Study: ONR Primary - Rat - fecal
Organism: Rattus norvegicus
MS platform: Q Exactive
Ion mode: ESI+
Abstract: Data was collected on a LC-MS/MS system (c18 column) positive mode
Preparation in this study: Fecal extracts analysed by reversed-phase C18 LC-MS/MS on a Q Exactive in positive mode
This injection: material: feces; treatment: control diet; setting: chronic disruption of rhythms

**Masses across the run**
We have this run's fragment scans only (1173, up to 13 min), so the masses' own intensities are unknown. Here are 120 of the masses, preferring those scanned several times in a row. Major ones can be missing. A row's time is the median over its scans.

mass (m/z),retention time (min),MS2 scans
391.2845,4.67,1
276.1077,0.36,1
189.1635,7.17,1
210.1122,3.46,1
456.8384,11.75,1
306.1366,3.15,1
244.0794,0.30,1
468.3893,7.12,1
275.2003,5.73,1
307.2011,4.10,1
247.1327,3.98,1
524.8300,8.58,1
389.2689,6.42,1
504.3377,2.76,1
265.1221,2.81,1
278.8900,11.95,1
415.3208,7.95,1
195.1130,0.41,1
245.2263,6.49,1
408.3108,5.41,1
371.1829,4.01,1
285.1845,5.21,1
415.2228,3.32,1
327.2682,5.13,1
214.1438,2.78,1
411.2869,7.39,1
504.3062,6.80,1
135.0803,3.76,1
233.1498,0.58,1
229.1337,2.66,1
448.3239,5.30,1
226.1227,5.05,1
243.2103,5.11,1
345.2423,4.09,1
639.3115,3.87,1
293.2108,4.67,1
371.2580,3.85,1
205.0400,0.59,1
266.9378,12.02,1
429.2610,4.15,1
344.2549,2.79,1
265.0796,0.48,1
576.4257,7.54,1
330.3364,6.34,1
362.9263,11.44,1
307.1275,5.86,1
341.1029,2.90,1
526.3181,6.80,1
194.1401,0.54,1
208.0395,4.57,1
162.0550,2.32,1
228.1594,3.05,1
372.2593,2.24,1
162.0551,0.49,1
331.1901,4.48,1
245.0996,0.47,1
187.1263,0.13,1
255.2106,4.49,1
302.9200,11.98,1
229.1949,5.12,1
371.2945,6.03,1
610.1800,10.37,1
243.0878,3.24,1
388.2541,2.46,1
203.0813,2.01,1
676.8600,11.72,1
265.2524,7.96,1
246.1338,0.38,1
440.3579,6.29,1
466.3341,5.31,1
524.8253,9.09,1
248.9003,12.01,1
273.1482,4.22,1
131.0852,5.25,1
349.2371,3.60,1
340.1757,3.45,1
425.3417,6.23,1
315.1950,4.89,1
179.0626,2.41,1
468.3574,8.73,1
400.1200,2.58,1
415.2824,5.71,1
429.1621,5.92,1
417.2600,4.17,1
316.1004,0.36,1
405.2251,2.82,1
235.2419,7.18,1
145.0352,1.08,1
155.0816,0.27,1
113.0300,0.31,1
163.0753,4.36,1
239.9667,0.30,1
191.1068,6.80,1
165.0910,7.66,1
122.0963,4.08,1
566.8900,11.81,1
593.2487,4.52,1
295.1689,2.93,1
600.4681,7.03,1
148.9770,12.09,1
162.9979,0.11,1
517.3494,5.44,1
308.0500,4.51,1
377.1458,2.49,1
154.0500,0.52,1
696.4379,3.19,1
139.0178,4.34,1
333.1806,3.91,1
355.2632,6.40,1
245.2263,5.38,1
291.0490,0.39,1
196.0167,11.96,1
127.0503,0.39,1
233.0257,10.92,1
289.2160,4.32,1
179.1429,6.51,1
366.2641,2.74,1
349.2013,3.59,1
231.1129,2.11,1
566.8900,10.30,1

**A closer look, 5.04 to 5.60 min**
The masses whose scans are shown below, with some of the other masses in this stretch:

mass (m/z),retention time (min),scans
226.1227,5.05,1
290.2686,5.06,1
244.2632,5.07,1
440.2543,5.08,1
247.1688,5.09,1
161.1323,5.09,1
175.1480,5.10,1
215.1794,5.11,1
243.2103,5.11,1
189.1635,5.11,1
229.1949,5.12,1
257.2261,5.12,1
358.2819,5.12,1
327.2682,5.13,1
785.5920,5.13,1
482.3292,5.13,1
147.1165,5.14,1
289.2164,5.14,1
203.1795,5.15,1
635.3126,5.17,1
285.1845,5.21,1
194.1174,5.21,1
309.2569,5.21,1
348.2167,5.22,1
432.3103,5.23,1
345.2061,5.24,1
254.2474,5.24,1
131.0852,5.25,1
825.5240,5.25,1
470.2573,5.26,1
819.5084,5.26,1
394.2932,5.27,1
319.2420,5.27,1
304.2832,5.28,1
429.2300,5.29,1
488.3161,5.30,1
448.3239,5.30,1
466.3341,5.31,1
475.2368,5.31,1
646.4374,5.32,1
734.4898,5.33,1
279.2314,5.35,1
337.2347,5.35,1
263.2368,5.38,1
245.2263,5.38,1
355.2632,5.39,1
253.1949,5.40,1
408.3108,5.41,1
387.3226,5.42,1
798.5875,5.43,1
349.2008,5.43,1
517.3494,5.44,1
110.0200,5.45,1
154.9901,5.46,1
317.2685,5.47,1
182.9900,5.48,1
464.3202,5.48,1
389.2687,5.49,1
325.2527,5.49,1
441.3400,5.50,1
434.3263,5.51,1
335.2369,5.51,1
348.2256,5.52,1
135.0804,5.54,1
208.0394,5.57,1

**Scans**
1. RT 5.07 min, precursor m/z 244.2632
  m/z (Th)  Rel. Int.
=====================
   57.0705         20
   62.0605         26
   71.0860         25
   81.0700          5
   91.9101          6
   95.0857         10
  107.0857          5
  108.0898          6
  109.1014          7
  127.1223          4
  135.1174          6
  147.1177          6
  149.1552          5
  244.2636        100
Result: Likely formula C15H33NO ([M+H]+, ion C15H34NO+).
Peak assignments:
- 244.2636 = C15H34NO+ precursor
- 109.1014 = C8H13+
- 95.0857 = C7H11+
- 81.0700 = C6H9+
- 71.0860 = C5H11+
- 62.0605 = C2H8NO+
- 57.0705 = C4H9+
Possible structures for C15H33NO [M+H]+ (probability):
- 2-(tridecan-2-ylamino)ethanol, CCCCCCCCCCCC(C)NCCO (0.49)
- none of these (0.51)

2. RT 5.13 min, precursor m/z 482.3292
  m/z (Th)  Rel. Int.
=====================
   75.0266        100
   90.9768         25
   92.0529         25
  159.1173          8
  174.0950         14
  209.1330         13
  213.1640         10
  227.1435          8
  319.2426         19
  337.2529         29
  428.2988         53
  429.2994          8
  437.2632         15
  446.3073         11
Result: Tentatively CSCCNC(=O)CCC(C)C1CCC2C3C(O)CC4CC(O)CCC4(C)C3CC(O)C12C (C27H47NO4S, [M+H]+). Class: Steroids and steroid derivatives.
Peak assignments:
- 446.3073 = C27H44NO2S+ (loss of 2 H2O)
- 428.2988 = C27H42NOS+ (loss of 3 H2O)
- 337.2529 = C24H33O+
- 319.2426 = C24H31+
- 227.1435 = C16H19O+
- 213.1640 = C16H21+
- 209.1330 = C16H17+
- 174.0950 = C8H16NOS+
- 159.1173 = C12H15+
- 92.0529 = C3H10NS+
- 75.0266 = C3H7S+
Possible structures for C27H47NO4S [M+H]+ (probability):
- CSCCNC(=O)CCC(C)C1CCC2C3C(O)CC4CC(O)CCC4(C)C3CC(O)C12C (0.52)
- CSCCNC(=O)CCC(C)C1CCC2C3C(O)C(O)C4CC(O)CCC4(C)C3CCC12C (0.23)
- none of these (0.25)

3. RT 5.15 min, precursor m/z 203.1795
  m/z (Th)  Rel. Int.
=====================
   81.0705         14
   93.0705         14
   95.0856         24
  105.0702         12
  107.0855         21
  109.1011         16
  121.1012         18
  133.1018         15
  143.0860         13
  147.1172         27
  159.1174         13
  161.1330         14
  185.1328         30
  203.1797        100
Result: The ion is C15H23+.
Peak assignments:
- 203.1797 = C15H23+ precursor
- 161.1330 = C12H17+ (loss of C3H6)
- 159.1174 = C12H15+ (loss of C3H8)
- 147.1172 = C11H15+ (loss of C4H8)
- 133.1018 = C10H13+ (loss of C5H10)
- 121.1012 = C9H13+ (loss of C6H10)
- 109.1011 = C8H13+ (loss of C7H10)
- 107.0855 = C8H11+ (loss of C7H12)
- 105.0702 = C8H9+ (loss of C7H14)
- 95.0856 = C7H11+
- 93.0705 = C7H9+
- 81.0705 = C6H9+

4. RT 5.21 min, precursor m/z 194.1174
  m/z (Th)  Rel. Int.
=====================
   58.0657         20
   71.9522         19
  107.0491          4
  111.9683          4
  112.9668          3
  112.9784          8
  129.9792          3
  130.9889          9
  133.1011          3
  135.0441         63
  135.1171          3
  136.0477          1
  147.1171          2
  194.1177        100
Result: Likely formula C11H16NO2 ([M]+, ion C11H16NO2+).
Peak assignments:
- 194.1177 = C11H16NO2+ precursor
- 135.1171 = C10H15+ (loss of CHNO2)
- 135.0441 = C8H7O2+ (loss of C3H9N)
- 133.1011 = C10H13+ (loss of CH3NO2)
- 107.0491 = C7H7O+ (loss of C4H9NO)
- 58.0657 = C3H8N+
Possible structures for C11H16NO2 [M]+ (probability):
- (4-carboxyphenyl)methyl-trimethylazanium, C[N+](C)(C)Cc1ccc(C(=O)O)cc1 (0.48)
- (3-carboxyphenyl)methyl-trimethylazanium, C[N+](C)(C)Cc1cccc(C(=O)O)c1 (0.03)
- none of these (0.49)

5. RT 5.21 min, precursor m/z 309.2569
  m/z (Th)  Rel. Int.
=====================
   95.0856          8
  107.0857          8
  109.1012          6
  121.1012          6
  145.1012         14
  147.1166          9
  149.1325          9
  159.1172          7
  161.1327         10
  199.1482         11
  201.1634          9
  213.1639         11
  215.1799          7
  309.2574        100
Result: Tentative composition C23H33+. This scan alone may not settle the call.
Peak assignments:
- 309.2574 = C23H33+ precursor
- 215.1799 = C16H23+ (loss of C7H10)
- 213.1639 = C16H21+ (loss of C7H12)
- 201.1634 = C15H21+
- 199.1482 = C15H19+
- 161.1327 = C12H17+
- 159.1172 = C12H15+
- 149.1325 = C11H17+
- 147.1166 = C11H15+
- 145.1012 = C11H13+
- 121.1012 = C9H13+
- 109.1012 = C8H13+
- 107.0857 = C8H11+
- 95.0856 = C7H11+

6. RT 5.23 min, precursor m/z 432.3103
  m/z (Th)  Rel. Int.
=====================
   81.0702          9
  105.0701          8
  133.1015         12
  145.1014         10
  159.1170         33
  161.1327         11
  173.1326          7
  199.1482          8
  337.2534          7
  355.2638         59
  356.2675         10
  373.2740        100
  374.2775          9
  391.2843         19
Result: Tentative composition C26H42NO4+. This ion alone may not settle the call.
Peak assignments:
- 391.2843 = C24H39O4+ (loss of C2H3N)
- 373.2740 = C24H37O3+ (loss of C2H5NO)
- 355.2638 = C24H35O2+ (loss of C2H7NO2)
- 337.2534 = C24H33O+
- 199.1482 = C15H19+
- 173.1326 = C13H17+
- 161.1327 = C12H17+
- 159.1170 = C12H15+
- 145.1014 = C11H13+
- 133.1015 = C10H13+
- 105.0701 = C8H9+
- 81.0702 = C6H9+

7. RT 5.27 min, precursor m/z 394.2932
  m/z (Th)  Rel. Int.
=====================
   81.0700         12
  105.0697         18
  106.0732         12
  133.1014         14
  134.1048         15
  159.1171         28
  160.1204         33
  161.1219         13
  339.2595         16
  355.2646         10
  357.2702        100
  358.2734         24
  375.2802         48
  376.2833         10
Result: Low-mass fragments fit 159.1171 C12H15+, 133.1014 C10H13+, 105.0697 C8H9+, 81.0700 C6H9+. No formula scored well. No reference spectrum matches.

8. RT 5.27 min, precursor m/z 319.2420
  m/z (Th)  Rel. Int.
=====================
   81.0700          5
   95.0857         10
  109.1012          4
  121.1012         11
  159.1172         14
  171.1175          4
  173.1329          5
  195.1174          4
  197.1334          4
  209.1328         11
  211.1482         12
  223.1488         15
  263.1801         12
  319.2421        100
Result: Tentative composition C24H31+.
Peak assignments:
- 319.2421 = C24H31+ precursor
- 263.1801 = C20H23+ (loss of C4H8)
- 223.1488 = C17H19+ (loss of C7H12)
- 211.1482 = C16H19+
- 209.1328 = C16H17+
- 197.1334 = C15H17+
- 195.1174 = C15H15+
- 173.1329 = C13H17+
- 171.1175 = C13H15+
- 159.1172 = C12H15+
- 121.1012 = C9H13+
- 109.1012 = C8H13+
- 95.0857 = C7H11+
- 81.0700 = C6H9+

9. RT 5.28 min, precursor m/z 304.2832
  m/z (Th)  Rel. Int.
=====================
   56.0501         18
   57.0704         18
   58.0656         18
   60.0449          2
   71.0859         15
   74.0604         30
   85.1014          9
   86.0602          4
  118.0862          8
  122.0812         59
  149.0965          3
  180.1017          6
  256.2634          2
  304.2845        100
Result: [M+H]+ of C17H37NO3; a weak lead is N,N-bis(2-hydroxyethyl)tridecan-1-amine oxide, CCCCCCCCCCCCC[N+]([O-])(CCO)CCO or something close to it.
Peak assignments:
- 304.2845 = C17H38NO3+ precursor
- 122.0812 = C4H12NO3+
- 118.0862 = C5H12NO2+
- 86.0602 = C4H8NO+
- 85.1014 = C6H13+
- 74.0604 = C3H8NO+
- 71.0859 = C5H11+
- 58.0656 = C3H8N+
- 57.0704 = C4H9+
- 56.0501 = C3H6N+

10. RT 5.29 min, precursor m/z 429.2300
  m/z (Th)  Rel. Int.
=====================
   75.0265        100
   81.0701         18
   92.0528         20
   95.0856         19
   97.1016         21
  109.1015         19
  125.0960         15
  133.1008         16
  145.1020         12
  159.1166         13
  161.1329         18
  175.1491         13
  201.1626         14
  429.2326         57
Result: Low-mass fragments fit 161.1329 C12H17+, 159.1166 C12H15+, 145.1020 C11H13+, 133.1008 C10H13+, 125.0960 C8H13O+, 109.1015 C8H13+, 97.1016 C7H13+, 95.0856 C7H11+, 81.0701 C6H9+. Ranked ion formulas (unconfirmed): C22H37O6S+, score 0.18. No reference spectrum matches.

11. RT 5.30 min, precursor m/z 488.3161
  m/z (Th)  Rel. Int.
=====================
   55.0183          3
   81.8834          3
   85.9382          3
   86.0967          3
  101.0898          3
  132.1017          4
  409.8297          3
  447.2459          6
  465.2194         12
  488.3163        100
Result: The ion is C27H47NNaO3S+. This ion alone may not settle the call.

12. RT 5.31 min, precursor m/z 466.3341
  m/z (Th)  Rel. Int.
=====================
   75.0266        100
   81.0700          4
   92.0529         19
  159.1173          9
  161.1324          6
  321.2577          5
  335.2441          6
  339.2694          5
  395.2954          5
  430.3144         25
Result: [M+H]+ of C27H47NO3S; a weak lead is CSCCNC(=O)CCC(C)C1CCC2C3C(O)CC4CC(O)CCC4(C)C3CCC12C or something close to it. Class: Steroids and steroid derivatives.
Peak assignments:
- 430.3144 = C27H44NOS+ (loss of 2 H2O)
- 339.2694 = C24H35O+
- 321.2577 = C24H33+
- 161.1324 = C12H17+
- 159.1173 = C12H15+
- 92.0529 = C3H10NS+
- 75.0266 = C3H7S+
Possible structures for C27H47NO3S [M+H]+ (probability):
- CSCCNC(=O)CCC(C)C1CCC2C3C(O)CC4CC(O)CCC4(C)C3CCC12C (0.20)
- CSCCNC(=O)CCC(C)C1CCC2C3CCC4CC(O)CCC4(C)C3CC(O)C12C (0.08)
- CSCCNC(=O)CCC(C)C1CCC2C3CC(O)C4CC(O)CCC4(C)C3CCC12C (in silico) (0.05)
- none of these (0.67)

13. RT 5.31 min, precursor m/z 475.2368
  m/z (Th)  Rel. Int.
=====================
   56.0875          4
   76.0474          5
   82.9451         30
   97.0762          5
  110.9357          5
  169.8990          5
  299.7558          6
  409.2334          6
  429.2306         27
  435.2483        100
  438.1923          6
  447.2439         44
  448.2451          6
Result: Neutral losses: CO to 447.2439, CH2O2 to 429.2306. Low-mass fragments fit 97.0762 C5H9N2+. No formula scored well. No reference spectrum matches.

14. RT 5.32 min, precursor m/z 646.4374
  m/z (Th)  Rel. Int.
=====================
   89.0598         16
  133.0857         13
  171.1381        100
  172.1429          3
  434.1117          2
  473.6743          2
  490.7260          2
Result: [M+NH4]+ of C30H60O13, probably CCCCCCCC(=O)OCCOCCOCCOCCOCCOCCOCCOCCOCCOCCOCCO. Class: Fatty Acyls.
Peak assignments:
- 171.1381 = C10H19O2+ from *CCOC(=O)CCCCCCC
- 133.0857 = C6H13O3+ from *CCOCCOCCO
- 89.0598 = C4H9O2+ from *CCOCCO
Possible structures for C30H60O13 [M+NH4]+ (probability):
- CCCCCCCC(=O)OCCOCCOCCOCCOCCOCCOCCOCCOCCOCCOCCO (0.72)
- CCCCC(CC)C(=O)OCCOCCOCCOCCOCCOCCOCCOCCOCCOCCOCCO (0.07)
- none of these (0.21)

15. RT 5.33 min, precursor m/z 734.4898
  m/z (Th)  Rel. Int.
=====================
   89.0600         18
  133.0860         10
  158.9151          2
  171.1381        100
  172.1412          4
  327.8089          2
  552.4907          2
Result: [M+NH4]+ of C34H68O15, probably CCCCCCCC(=O)OCCOCCOCCOCCOCCOCCOCCOCCOCCOCCOCCOCCOCCO. Class: Fatty Acyls.
Peak assignments:
- 171.1381 = C10H19O2+ from *CCOC(=O)CCCCCCC
- 133.0860 = C6H13O3+ from *CCOCCOCCO
- 89.0600 = C4H9O2+ from *CCOCCO
Possible structures for C34H68O15 [M+NH4]+ (probability):
- CCCCCCCC(=O)OCCOCCOCCOCCOCCOCCOCCOCCOCCOCCOCCOCCOCCO (0.72)
- CCCCC(CC)C(=O)OCCOCCOCCOCCOCCOCCOCCOCCOCCOCCOCCOCCOCCO (0.04)
- none of these (0.24)

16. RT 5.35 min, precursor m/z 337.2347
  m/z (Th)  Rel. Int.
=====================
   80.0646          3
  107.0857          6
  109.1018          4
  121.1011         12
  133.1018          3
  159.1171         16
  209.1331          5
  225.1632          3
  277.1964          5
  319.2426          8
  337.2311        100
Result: Low-mass fragments fit 133.1018 C10H13+, 121.1011 C9H13+, 109.1018 C8H13+, 107.0857 C8H11+. No formula scored well. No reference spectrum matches.

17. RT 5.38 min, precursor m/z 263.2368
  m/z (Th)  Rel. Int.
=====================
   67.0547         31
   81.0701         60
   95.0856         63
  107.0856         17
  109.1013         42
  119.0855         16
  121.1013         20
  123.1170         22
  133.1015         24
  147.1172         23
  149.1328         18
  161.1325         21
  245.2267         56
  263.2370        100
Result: The ion is C18H31O+. Class: Fatty Acyls.
Peak assignments:
- 263.2370 = C18H31O+ precursor
- 245.2267 = C18H29+ (loss of H2O)
- 161.1325 = C12H17+
- 149.1328 = C11H17+
- 147.1172 = C11H15+
- 133.1015 = C10H13+
- 123.1170 = C9H15+
- 121.1013 = C9H13+
- 119.0855 = C9H11+
- 109.1013 = C8H13+
- 107.0856 = C8H11+
- 95.0856 = C7H11+
- 81.0701 = C6H9+
- 67.0547 = C5H7+

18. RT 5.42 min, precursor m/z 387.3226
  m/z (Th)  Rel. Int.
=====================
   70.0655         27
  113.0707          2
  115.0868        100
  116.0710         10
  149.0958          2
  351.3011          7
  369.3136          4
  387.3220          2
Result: [M+H]+ of C21H42N2O4; a weak lead is 3-hydroxyhexadecanoyl ornithine, CCCCCCCCCCCCCC(O)CC(=O)NC(CCCN)C(=O)O or something close to it. Class: Carboxylic acids and derivatives.
Peak assignments:
- 387.3220 = C21H43N2O4+ precursor
- 351.3011 = C21H39N2O2+ (loss of 2 H2O)
- 116.0710 = C5H10NO2+
- 115.0868 = C5H11N2O+
- 70.0655 = C4H8N+

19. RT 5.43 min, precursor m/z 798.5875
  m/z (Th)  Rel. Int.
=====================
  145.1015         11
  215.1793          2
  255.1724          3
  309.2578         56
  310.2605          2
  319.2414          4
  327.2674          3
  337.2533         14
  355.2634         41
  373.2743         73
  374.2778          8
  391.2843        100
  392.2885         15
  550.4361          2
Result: Likely 12-Ketolithocholic acid, CC(CCC(=O)O)C1CCC2C3CCC4CC(O)CCC4(C)C3CC(=O)C12C or a close isomer (C24H38O4, [2M+NH4]+). Class: Steroids and steroid derivatives. This ion alone may not settle the call.
Peak assignments:
- 391.2843 = C24H39O4+
- 373.2743 = C24H37O3+
- 355.2634 = C24H35O2+
- 337.2533 = C24H33O+
- 309.2578 = C23H33+
- 145.1015 = C11H13+

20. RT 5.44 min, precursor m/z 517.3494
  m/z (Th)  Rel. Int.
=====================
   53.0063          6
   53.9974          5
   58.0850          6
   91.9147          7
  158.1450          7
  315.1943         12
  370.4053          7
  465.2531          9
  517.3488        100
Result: Tentative composition C29H50NaO6+. This scan alone may not settle the call.

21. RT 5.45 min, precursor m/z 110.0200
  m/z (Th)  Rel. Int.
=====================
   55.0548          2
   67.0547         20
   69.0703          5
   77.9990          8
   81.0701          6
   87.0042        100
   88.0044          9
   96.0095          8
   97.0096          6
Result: No formula scored well. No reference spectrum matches.

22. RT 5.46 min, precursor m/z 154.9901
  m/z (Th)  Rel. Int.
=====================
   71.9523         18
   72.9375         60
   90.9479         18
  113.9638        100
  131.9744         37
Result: Likely inorganic or metal-containing ion.

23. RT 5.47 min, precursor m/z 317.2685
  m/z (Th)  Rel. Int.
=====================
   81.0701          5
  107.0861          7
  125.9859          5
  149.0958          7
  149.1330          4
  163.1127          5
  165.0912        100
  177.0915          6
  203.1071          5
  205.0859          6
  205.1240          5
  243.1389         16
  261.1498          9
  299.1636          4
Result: Tentative composition C18H37O4+.

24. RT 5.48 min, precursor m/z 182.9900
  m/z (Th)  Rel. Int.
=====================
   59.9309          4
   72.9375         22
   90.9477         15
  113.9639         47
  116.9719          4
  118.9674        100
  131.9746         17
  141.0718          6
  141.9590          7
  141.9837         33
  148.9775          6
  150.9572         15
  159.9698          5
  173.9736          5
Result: Likely inorganic or metal-containing ion.

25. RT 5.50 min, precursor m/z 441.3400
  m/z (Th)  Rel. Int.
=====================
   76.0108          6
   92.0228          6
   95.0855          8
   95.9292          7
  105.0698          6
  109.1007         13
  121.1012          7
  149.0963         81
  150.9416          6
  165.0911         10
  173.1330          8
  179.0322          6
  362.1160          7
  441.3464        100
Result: Ranked ion formulas (unconfirmed): C26H49O3S+, score 0.71. Under C26H49O3S+: assigned ions: 173.1330 C13H17+, 165.0911 C10H13O2+, 149.0963 C10H13O+, 121.1012 C9H13+, 109.1007 C8H13+, 105.0698 C8H9+, 95.0855 C7H11+. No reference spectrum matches.

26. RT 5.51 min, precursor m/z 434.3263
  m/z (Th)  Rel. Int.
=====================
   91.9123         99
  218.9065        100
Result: The ion is C26H44NO4+. This scan alone may not settle the call.

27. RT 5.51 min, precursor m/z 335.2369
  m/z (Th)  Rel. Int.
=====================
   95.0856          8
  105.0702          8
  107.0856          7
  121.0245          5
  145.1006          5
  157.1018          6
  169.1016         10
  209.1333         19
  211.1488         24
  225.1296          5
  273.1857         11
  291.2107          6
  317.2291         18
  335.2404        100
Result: Low-mass fragments fit 169.1016 C13H13+, 157.1018 C12H13+, 145.1006 C11H13+, 107.0856 C8H11+, 105.0702 C8H9+, 95.0856 C7H11+. No formula scored well. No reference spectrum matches.

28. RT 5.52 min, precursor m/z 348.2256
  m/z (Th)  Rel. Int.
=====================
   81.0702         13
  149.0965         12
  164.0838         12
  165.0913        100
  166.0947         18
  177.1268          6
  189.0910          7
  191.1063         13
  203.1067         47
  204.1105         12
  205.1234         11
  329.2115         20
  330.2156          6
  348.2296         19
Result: Tentative composition C21H31O4+. The selected precursor is its M+1 isotope peak.

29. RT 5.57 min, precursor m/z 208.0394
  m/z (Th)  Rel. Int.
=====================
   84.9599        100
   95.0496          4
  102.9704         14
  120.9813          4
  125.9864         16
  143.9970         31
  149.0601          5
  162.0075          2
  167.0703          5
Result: Likely inorganic or metal-containing ion.

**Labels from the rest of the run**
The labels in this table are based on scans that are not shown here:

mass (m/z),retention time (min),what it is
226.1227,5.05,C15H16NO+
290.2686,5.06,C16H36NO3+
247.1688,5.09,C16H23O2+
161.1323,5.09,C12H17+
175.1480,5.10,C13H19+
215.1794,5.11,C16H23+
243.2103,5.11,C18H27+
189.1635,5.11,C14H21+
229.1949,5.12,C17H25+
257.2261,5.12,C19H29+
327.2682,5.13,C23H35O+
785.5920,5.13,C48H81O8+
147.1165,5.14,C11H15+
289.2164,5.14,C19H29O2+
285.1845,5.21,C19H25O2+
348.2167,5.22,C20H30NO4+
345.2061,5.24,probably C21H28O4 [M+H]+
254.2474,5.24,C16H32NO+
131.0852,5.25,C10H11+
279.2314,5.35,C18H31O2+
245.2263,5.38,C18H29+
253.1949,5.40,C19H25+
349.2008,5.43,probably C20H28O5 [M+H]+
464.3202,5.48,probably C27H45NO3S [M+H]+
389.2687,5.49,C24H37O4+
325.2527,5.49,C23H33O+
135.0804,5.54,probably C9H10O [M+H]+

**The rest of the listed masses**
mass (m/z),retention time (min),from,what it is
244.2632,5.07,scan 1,probably C15H33NO [M+H]+
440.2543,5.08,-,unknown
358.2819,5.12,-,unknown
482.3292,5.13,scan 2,"tentatively CSCCNC(=O)CCC(C)C1CCC2C3C(O)CC4CC(O)CCC4(C)C3CC(O)C12C, C27H47NO4S [M+H]+"
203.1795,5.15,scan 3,C15H23+
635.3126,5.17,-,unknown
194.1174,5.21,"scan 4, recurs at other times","probably C11H16NO2 [M]+ (perhaps background, or a peak's tail)"
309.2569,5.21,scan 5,tentatively C23H33+
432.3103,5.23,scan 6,tentatively C26H42NO4+
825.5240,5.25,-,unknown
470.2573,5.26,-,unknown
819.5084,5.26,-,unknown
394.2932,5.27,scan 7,unknown
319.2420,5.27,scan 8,tentatively C24H31+
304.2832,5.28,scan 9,"tentatively N,N-bis(2-hydroxyethyl)tridecan-1-amine oxide or an isomer, C17H37NO3 [M+H]+, usually a lab contaminant"
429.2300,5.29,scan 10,unknown
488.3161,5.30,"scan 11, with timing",probably [M+Na]+ of the molecule that gives 466.3341 (C27H47NO3S)
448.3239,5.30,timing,probably [M+H-H2O]+ of the molecule that gives 466.3341 (C27H47NO3S)
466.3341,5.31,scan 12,"tentatively CSCCNC(=O)CCC(C)C1CCC2C3C(O)CC4CC(O)CCC4(C)C3CCC12C or an isomer, C27H47NO3S [M+H]+"
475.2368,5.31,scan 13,unknown
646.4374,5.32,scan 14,"likely CCCCCCCC(=O)OCCOCCOCCOCCOCCOCCOCCOCCOCCOCCOCCO, C30H60O13 [M+NH4]+, usually a lab contaminant"
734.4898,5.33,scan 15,"likely CCCCCCCC(=O)OCCOCCOCCOCCOCCOCCOCCOCCOCCOCCOCCOCCOCCO, C34H68O15 [M+NH4]+, usually a lab contaminant"
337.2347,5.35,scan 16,unknown
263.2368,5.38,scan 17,C18H31O+
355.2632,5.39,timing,probably [M+H-2H2O]+ of the molecule that gives 798.5875 (likely 12-Ketolithocholic acid or an isomer)
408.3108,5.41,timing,probably [M+NH4]+ of the molecule that gives 798.5875 (likely 12-Ketolithocholic acid or an isomer)
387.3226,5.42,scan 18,"tentatively 3-hydroxyhexadecanoyl ornithine or an isomer, C21H42N2O4 [M+H]+"
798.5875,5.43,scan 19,"likely 12-Ketolithocholic acid or an isomer, C24H38O4 [2M+NH4]+"
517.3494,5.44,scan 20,tentatively C29H50NaO6+
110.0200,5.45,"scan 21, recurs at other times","unknown (perhaps background, or a peak's tail)"
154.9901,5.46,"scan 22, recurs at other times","probably an inorganic or metal-containing ion (perhaps background, or a peak's tail)"
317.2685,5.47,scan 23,tentatively C18H37O4+
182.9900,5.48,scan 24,probably an inorganic or metal-containing ion
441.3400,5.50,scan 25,unknown
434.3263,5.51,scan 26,probably C26H44NO4+
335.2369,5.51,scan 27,unknown
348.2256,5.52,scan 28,perhaps an isotope peak of C21H31O4+
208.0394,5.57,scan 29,probably an inorganic or metal-containing ion

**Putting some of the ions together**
- At 5.31 min, 3 masses probably come from one molecule, tentatively CSCCNC(=O)CCC(C)C1CCC2C3C(O)CC4CC(O)CCC4(C)C3CCC12C or an isomer (C27H47NO3S): 466.3341 [M+H]+, 488.3161 [M+Na]+ and 448.3239 [M+H-H2O]+.
- At 5.43 min, 3 masses probably come from one molecule, likely 12-Ketolithocholic acid or an isomer (C24H38O4): 798.5875 [2M+NH4]+, 408.3108 [M+NH4]+ and 355.2632 [M+H-2H2O]+.